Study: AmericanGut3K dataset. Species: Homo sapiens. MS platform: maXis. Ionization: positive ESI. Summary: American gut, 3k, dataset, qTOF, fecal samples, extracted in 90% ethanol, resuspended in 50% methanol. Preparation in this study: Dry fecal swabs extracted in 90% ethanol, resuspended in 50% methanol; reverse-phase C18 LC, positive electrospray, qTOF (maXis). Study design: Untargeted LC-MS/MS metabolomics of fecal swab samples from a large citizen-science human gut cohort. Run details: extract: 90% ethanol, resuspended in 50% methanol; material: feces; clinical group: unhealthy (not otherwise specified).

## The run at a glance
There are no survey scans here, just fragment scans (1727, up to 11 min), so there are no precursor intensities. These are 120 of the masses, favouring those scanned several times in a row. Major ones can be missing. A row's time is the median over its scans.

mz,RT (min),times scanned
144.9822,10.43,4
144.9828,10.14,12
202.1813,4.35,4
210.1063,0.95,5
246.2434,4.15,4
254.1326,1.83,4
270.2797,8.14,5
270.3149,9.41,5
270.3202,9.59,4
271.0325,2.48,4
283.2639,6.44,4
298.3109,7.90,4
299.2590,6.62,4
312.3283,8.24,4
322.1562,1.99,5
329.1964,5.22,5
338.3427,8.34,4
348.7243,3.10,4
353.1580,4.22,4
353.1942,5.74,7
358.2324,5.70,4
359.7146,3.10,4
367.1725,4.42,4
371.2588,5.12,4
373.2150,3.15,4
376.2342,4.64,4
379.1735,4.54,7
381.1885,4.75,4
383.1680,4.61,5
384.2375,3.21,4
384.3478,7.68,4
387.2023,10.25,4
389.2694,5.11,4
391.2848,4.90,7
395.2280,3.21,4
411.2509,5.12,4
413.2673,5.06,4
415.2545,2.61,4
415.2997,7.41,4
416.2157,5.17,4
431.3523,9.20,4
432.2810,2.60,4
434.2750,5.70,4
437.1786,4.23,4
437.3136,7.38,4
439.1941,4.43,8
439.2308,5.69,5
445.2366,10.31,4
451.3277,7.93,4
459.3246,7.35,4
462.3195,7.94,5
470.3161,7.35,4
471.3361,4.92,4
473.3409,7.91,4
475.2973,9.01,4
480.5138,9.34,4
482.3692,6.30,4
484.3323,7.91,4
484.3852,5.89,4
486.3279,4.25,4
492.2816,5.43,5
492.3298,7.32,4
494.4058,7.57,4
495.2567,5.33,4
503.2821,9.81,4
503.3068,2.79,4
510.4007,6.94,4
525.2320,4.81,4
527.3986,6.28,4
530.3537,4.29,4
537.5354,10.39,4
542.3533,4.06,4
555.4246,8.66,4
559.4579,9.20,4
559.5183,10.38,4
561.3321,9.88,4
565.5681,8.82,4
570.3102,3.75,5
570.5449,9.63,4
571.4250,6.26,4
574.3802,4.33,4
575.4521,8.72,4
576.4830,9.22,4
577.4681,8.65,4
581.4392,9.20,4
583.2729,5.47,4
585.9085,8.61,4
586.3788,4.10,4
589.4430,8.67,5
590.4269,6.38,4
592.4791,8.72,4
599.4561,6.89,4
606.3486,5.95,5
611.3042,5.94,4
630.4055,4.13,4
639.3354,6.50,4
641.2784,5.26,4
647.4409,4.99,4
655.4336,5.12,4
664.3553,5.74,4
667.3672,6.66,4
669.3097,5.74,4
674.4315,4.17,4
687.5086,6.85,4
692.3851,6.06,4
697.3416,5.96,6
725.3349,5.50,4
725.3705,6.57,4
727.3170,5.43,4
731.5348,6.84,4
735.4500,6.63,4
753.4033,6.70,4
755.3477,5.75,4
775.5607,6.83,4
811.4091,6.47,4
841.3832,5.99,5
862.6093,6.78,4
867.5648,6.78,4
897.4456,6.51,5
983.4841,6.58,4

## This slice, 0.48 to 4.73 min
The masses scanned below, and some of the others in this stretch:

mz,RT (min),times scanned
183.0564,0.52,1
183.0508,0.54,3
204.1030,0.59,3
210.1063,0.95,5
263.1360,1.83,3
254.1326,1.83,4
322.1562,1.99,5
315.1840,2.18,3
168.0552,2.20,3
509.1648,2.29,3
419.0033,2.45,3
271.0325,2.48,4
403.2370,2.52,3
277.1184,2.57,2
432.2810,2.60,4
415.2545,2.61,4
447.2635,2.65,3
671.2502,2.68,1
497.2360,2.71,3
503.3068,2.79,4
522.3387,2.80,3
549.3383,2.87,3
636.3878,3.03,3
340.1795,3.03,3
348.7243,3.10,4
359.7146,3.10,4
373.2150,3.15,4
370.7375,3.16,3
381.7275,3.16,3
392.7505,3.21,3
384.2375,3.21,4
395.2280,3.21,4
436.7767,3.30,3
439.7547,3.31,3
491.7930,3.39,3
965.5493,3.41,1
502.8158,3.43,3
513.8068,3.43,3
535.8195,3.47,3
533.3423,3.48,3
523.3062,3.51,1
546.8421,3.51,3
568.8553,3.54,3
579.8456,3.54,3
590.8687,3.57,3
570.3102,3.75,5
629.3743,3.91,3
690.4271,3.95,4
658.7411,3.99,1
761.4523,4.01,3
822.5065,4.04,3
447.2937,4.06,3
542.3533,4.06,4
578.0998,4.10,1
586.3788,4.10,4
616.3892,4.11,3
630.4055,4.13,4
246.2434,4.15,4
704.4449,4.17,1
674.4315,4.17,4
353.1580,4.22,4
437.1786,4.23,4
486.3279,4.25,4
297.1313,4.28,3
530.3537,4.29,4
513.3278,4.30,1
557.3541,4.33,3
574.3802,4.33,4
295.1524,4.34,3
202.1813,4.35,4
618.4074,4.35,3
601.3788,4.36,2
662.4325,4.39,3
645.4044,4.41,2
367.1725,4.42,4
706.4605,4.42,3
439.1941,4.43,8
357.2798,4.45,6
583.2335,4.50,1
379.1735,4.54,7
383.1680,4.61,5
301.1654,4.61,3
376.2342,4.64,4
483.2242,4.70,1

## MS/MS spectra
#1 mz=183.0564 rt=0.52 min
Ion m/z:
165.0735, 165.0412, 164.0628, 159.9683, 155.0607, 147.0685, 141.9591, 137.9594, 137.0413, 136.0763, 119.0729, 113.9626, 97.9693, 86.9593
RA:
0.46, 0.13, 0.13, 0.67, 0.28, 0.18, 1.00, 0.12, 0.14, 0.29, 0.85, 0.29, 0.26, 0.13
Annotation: Precursor loses CO to 155.0607. No formula scored well. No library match.

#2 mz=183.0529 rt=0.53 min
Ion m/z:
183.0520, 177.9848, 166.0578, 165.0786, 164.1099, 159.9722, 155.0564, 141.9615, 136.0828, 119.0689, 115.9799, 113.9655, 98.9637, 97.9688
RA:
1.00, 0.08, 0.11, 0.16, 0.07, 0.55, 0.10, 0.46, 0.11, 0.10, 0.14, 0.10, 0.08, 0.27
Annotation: Reads as inorganic or metal-containing ion. This scan alone may not settle the call.

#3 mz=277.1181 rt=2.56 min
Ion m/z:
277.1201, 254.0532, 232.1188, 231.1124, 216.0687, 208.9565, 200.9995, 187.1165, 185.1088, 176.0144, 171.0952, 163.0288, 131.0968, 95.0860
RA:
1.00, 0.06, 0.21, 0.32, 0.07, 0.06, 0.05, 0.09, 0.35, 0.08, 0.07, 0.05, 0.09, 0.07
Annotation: Precursor loses CH2O2 to 231.1124. By mass alone: 95.0860 C7H11+. No formula scored well. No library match.

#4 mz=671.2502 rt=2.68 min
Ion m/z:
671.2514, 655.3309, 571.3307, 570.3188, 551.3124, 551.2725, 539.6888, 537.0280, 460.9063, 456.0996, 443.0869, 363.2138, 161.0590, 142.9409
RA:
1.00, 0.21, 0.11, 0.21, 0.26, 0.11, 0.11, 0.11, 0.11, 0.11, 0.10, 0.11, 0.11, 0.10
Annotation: No formula scored well. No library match.

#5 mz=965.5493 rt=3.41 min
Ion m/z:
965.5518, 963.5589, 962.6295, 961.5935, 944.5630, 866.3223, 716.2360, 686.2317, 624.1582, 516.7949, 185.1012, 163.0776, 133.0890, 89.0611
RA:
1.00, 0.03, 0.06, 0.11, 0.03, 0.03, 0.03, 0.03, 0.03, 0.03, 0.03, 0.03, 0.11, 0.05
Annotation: Ion formula probably C42H86NaO22+. Another ion of the same compound would help confirm this.

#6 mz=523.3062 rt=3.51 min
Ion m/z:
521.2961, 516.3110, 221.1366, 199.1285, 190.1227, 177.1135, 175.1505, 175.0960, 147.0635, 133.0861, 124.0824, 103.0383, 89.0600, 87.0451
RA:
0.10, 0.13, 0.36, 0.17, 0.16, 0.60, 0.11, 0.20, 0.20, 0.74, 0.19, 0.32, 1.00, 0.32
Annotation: By mass alone: 103.0383 C4H7O3+, 89.0600 C4H9O2+. No formula scored well. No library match.

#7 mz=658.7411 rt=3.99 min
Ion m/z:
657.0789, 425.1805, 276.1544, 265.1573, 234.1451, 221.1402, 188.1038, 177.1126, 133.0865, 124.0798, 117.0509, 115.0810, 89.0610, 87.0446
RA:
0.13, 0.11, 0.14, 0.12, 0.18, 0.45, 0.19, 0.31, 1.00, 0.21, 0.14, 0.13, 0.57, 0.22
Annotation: By mass alone: 87.0446 C4H7O2+. No formula scored well. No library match.

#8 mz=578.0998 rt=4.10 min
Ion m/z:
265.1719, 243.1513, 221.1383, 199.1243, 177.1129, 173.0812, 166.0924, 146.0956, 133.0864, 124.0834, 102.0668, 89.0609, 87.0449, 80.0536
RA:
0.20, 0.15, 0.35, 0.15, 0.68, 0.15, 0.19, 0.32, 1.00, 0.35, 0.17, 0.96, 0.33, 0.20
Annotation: By mass alone: 146.0956 C10H12N+, 87.0449 C4H7O2+. No formula scored well. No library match.

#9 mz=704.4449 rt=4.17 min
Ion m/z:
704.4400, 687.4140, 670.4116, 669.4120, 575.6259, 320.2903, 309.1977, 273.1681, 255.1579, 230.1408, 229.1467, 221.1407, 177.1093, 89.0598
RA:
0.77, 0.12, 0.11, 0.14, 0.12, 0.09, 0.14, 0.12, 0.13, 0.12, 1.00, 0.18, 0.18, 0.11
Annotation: Precursor loses NH3 to 687.4140. Ion formula probably C32H66NO15+. This scan alone may not settle the call.

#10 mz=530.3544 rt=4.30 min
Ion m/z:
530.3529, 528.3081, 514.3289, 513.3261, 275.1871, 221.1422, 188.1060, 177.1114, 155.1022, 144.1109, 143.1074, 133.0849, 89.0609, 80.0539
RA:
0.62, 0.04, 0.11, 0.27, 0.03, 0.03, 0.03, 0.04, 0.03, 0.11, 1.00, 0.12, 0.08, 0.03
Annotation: Precursor loses NH3 to 513.3261. The ion is C24H52NO11+. This scan alone may not settle the call.

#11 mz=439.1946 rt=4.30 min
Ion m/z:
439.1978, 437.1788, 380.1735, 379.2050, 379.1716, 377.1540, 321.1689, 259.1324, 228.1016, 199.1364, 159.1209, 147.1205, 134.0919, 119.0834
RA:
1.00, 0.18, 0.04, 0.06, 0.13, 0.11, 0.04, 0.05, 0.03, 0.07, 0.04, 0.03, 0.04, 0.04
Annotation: Precursor loses C2H4O2 to 379.1716, C6H12O6 to 259.1324. No formula scored well. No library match.

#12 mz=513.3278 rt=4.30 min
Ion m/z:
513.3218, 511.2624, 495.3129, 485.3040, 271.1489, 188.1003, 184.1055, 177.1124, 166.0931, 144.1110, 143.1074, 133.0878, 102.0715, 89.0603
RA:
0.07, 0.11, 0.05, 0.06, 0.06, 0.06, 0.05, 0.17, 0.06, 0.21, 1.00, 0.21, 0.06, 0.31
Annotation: Tentatively CCCCCC(=O)OCCOCCOCCOCCOCCOCCOCCOCCOCCO (C24H48O11, [M+H]+). This scan alone may not settle the call.
Ranked candidates for C24H48O11 [M+H]+: CCCCCC(=O)OCCOCCOCCOCCOCCOCCOCCOCCOCCO (0.58); not listed (0.42)

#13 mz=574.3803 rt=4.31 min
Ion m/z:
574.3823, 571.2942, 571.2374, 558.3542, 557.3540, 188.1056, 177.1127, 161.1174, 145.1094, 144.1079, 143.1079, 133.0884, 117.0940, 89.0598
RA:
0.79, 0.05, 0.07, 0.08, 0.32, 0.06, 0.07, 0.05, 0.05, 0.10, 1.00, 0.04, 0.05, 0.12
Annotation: Precursor loses NH3 to 557.3540. The ion is C26H56NO12+. This scan alone may not settle the call.

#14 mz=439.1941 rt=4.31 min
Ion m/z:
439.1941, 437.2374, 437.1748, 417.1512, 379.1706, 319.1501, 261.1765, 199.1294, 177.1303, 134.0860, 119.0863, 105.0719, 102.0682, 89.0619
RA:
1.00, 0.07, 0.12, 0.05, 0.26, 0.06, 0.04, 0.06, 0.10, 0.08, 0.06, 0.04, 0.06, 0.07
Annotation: Precursor loses C2H4O2 to 379.1706. Ion formula probably C20H32NaO9+. This scan alone may not settle the call.

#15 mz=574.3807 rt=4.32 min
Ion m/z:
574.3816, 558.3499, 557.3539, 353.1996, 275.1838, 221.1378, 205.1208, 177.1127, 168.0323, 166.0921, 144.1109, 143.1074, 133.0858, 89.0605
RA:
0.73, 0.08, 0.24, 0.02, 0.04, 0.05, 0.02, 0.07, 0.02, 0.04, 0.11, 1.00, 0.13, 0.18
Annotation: Precursor loses NH3 to 557.3539. The ion is C26H56NO12+. This scan alone may not settle the call.

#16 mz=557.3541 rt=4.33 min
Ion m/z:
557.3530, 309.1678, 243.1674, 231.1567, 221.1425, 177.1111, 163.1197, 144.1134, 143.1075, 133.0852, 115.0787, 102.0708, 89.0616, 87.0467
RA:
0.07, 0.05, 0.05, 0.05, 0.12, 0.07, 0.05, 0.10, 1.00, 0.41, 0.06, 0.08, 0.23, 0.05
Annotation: Ion C26H53O12+, likely [M+H]+ of C26H52O12; structure open.

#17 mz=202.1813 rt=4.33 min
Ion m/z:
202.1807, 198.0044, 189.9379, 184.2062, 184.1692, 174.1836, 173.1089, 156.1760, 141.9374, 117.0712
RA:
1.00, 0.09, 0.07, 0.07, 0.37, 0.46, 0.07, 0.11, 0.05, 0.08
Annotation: Precursor loses CH2O2 to 156.1760. The ion is C11H24NO2+. This scan alone may not settle the call.

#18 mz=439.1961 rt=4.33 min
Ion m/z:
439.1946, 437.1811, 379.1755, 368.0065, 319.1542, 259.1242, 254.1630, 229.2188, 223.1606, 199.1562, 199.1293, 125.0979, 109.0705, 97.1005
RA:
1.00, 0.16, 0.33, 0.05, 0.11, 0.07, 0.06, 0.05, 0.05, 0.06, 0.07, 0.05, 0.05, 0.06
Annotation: Precursor loses C2H4O2 to 379.1755. Ion formula probably C20H32NaO9+. This scan alone may not settle the call.

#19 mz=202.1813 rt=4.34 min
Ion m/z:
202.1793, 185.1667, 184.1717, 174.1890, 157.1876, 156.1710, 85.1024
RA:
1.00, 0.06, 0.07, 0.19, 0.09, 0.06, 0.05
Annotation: The ion is C11H24NO2+. This scan alone may not settle the call.

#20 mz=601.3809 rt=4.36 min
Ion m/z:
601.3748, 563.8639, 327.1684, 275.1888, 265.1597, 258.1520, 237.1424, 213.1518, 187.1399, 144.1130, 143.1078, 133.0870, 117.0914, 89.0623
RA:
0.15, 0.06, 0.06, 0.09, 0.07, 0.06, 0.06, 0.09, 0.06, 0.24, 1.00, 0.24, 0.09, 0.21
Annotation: Ion formula probably C28H57O13+. This scan alone may not settle the call.

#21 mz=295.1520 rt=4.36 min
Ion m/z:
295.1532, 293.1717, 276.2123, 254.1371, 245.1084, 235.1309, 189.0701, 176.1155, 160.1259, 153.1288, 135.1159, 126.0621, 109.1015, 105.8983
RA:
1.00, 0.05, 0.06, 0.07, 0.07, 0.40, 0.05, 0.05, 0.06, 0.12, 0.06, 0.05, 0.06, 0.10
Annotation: Precursor loses C2H4O2 to 235.1309. By mass alone: 135.1159 C10H15+, 109.1015 C8H13+. No formula scored well. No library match.

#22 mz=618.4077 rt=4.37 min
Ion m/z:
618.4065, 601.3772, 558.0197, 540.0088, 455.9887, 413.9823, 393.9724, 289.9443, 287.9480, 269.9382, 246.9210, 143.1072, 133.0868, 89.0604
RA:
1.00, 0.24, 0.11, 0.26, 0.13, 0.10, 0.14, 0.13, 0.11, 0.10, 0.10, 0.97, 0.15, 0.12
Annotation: Fragments: 601.3772 C28H57O13+, 143.1072 C8H15O2+. Ion C28H60NO13+, likely [M+NH4]+ of C28H56O13; structure open.

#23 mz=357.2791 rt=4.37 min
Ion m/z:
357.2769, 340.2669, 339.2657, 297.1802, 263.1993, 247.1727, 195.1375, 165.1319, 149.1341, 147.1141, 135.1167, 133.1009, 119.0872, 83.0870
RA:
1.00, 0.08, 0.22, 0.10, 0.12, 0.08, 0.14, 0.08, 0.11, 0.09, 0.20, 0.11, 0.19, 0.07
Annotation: Peaks explained: 339.2657 C24H35O+, 195.1375 C12H19O2+, 135.1167 C10H15+. The ion is C24H37O2+.

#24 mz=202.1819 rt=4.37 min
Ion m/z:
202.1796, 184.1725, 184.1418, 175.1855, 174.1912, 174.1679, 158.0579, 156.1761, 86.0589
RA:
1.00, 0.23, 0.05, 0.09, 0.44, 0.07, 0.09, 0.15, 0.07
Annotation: Precursor loses CH2O2 to 156.1761. No formula scored well. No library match.

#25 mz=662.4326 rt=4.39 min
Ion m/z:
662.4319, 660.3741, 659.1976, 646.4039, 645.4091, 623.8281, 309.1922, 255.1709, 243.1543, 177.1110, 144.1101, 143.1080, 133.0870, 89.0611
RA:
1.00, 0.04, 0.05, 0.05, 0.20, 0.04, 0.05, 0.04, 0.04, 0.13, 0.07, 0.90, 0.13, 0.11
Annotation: The ion is C30H64NO14+. This scan alone may not settle the call.

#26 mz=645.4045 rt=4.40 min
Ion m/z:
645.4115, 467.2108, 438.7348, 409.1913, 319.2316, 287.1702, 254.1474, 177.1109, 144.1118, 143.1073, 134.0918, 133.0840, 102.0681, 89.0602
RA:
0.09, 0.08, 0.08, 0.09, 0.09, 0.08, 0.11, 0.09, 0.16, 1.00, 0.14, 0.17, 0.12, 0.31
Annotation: Fragments: 143.1073 C8H15O2+, 89.0602 C4H9O2+. Ion formula probably C30H61O14+.
Ranked candidates for C30H60O14 [M+H]+: CCCCCC(=O)OCCOCCOCCOCCOCCOCCOCCOCCOCCOCCOCCOCCO (0.14); not listed (0.86)

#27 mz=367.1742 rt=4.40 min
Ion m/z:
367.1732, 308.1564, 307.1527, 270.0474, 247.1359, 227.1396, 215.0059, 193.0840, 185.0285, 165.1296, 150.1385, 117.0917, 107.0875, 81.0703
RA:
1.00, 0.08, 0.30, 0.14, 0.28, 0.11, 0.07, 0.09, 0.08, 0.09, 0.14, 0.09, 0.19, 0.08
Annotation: Precursor loses C2H4O2 to 307.1527. Ion formula probably C17H28NaO7+. This scan alone may not settle the call.

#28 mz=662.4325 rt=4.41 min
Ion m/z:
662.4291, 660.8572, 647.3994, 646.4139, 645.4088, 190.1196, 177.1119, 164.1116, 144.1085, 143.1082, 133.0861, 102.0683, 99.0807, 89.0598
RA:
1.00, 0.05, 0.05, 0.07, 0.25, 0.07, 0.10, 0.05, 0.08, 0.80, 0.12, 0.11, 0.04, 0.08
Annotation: Fragment formulas: 99.0807 C6H11O+, 89.0598 C4H9O2+. The ion is C30H64NO14+.

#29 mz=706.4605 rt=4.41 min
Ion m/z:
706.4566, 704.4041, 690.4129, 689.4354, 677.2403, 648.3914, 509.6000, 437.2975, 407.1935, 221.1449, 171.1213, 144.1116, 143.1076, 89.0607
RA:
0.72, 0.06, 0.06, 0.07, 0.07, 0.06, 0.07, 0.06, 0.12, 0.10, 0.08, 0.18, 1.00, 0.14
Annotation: Ion formula probably C32H68NO15+. This scan alone may not settle the call.

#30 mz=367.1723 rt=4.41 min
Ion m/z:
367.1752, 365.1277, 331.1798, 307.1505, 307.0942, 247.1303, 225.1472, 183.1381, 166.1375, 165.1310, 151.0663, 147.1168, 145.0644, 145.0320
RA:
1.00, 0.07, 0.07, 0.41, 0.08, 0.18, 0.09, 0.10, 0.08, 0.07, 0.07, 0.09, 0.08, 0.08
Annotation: Precursor loses C2H4O2 to 307.1505. By mass alone: 147.1168 C11H15+. No formula scored well. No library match.

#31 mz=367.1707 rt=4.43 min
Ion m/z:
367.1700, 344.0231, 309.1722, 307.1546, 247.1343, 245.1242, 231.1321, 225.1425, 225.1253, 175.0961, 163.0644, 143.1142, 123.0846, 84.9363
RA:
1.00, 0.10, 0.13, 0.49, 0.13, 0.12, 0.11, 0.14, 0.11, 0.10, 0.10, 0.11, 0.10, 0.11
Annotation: Ion formula probably C17H28NaO7+. This scan alone may not settle the call.

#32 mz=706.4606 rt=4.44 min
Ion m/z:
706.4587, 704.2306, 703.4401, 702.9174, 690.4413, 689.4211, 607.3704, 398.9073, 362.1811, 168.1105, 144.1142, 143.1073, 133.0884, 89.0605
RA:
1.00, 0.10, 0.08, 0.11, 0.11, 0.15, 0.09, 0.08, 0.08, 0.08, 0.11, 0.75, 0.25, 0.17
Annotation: Ion formula probably C32H68NO15+. This scan alone may not settle the call.

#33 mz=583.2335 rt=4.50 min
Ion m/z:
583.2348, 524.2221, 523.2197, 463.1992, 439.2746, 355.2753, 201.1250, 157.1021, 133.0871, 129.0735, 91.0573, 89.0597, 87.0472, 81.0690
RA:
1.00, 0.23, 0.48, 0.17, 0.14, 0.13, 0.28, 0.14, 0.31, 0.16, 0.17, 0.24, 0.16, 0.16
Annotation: By mass alone: 89.0597 C4H9O2+, 81.0690 C6H9+. No formula scored well. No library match.

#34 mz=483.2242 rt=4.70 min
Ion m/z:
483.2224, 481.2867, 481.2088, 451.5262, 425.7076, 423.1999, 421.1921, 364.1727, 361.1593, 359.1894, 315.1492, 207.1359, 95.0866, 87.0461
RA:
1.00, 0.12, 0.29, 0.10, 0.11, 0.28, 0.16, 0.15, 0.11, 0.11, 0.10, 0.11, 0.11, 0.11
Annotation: No formula scored well. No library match.

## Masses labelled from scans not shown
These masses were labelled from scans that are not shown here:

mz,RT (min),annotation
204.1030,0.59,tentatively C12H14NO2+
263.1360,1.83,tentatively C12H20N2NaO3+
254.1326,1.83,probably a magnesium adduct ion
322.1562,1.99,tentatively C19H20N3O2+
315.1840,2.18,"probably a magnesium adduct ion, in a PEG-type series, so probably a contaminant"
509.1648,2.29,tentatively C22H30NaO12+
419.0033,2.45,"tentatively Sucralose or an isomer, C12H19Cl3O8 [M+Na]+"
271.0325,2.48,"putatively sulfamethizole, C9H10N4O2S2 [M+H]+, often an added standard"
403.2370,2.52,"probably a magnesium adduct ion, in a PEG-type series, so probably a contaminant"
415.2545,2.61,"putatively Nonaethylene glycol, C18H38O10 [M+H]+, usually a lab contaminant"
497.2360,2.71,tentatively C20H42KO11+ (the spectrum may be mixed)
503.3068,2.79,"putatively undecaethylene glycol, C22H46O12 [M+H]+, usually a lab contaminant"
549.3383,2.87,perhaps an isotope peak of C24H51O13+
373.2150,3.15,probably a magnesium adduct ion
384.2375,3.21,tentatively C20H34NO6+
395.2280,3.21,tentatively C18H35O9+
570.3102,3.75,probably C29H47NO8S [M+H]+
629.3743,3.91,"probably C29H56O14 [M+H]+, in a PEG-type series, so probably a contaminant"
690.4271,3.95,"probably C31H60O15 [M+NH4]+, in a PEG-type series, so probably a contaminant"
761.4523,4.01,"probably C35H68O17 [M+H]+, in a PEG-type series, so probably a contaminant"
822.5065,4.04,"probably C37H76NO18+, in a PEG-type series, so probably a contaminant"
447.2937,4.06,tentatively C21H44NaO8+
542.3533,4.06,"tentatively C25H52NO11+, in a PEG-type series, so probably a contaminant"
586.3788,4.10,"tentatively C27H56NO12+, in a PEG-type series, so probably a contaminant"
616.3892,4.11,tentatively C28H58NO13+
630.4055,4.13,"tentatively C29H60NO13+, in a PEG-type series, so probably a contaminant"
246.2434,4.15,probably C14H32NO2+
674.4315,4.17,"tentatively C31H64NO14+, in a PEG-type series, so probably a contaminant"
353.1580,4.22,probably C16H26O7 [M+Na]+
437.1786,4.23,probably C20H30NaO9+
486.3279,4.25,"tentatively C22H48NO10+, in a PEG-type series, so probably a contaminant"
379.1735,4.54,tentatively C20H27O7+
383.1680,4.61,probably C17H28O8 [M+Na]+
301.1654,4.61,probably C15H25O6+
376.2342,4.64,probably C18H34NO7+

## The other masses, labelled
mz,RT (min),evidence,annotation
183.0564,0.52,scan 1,unassigned
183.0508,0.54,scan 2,probably an inorganic or metal-containing ion
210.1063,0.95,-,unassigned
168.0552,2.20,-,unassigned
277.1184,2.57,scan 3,unassigned
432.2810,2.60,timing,"probably [M+NH4]+ of the molecule that gives 415.2545 (putatively Nonaethylene glycol), usually a lab contaminant"
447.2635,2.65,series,"likely a PEG-type polymer or detergent, in a series 44.026 Da apart in neutral mass"
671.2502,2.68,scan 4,unassigned
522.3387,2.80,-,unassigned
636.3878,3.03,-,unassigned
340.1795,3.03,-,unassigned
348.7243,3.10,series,"likely a PEG-type polymer or detergent, in a series 44.026 Da apart in neutral mass"
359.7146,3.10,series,"likely a PEG-type polymer or detergent, in a series 44.026 Da apart in neutral mass"
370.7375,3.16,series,"likely a PEG-type polymer or detergent, in a series 44.026 Da apart in neutral mass"
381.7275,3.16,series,"likely a PEG-type polymer or detergent, in a series 44.026 Da apart in neutral mass"
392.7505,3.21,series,"likely a PEG-type polymer or detergent, in a series 44.026 Da apart in neutral mass"
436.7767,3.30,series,"likely a PEG-type polymer or detergent, in a series 44.026 Da apart in neutral mass"
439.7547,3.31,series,"likely a PEG-type polymer or detergent, in a series 44.026 Da apart in neutral mass"
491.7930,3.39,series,"likely a PEG-type polymer or detergent, in a series 44.026 Da apart in neutral mass"
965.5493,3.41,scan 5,tentatively C42H86NaO22+
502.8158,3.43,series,"likely a PEG-type polymer or detergent, in a series 44.026 Da apart in neutral mass"
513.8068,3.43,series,"likely a PEG-type polymer or detergent, in a series 44.026 Da apart in neutral mass"
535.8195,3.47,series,"likely a PEG-type polymer or detergent, in a series 44.026 Da apart in neutral mass"
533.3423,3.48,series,"likely a PEG-type polymer or detergent, in a series 44.026 Da apart in neutral mass"
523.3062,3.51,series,"likely a PEG-type polymer or detergent, in a series 44.026 Da apart in neutral mass"
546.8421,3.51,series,"likely a PEG-type polymer or detergent, in a series 44.026 Da apart in neutral mass"
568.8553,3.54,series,"likely a PEG-type polymer or detergent, in a series 44.026 Da apart in neutral mass"
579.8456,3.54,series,"likely a PEG-type polymer or detergent, in a series 44.026 Da apart in neutral mass"
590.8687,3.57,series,"likely a PEG-type polymer or detergent, in a series 44.026 Da apart in neutral mass"
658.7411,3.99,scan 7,unassigned
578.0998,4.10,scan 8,unassigned
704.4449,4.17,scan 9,tentatively C32H66NO15+
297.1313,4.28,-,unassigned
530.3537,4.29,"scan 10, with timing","probably [M+NH4]+ of the molecule that gives 513.3278 (tentatively CCCCCC(=O)OCCOCCOCCOCCOCCOCCOCCOCCOCCO), usually a lab contaminant"
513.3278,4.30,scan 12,"tentatively CCCCCC(=O)OCCOCCOCCOCCOCCOCCOCCOCCOCCO, C24H48O11 [M+H]+, usually a lab contaminant"
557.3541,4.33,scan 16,"probably C26H52O12 [M+H]+, in a PEG-type series, so probably a contaminant"
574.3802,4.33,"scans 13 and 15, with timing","probably [M+NH4]+ of the molecule that gives 557.3541 (C26H52O12), in a PEG-type series, so probably a contaminant"
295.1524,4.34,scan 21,unassigned
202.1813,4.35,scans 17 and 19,probably C11H24NO2+
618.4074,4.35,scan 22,"probably C28H56O13 [M+NH4]+, in a PEG-type series, so probably a contaminant"
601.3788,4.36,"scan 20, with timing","probably [M+H]+ of the molecule that gives 618.4074 (C28H56O13), in a PEG-type series, so probably a contaminant"
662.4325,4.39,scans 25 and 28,"probably C30H64NO14+, in a PEG-type series, so probably a contaminant"
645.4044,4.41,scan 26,"tentatively C30H61O14+, in a PEG-type series, so probably a contaminant"
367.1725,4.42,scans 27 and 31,tentatively C17H28NaO7+
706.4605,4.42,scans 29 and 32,"tentatively C32H68NO15+, in a PEG-type series, so probably a contaminant"
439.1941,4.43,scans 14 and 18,tentatively C20H32NaO9+
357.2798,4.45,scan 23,probably C24H37O2+
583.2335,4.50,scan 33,unassigned
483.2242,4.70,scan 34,unassigned

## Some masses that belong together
- At 2.61 min, 2 masses probably come from one molecule, putatively Nonaethylene glycol (C18H38O10), usually a lab contaminant: 415.2545 [M+H]+ and 432.2810 [M+NH4]+.
- At 4.30 min, 2 masses probably come from one molecule, tentatively CCCCCC(=O)OCCOCCOCCOCCOCCOCCOCCOCCOCCO (C24H48O11), usually a lab contaminant: 513.3278 [M+H]+ and 530.3537 [M+NH4]+.
- At 4.33 min, 2 masses probably come from one molecule, C26H52O12, in a PEG-type series, so probably a contaminant: 557.3541 [M+H]+ and 574.3802 [M+NH4]+.
- At 4.35 min, 2 masses probably come from one molecule, C28H56O13, in a PEG-type series, so probably a contaminant: 618.4074 [M+NH4]+ and 601.3788 [M+H]+.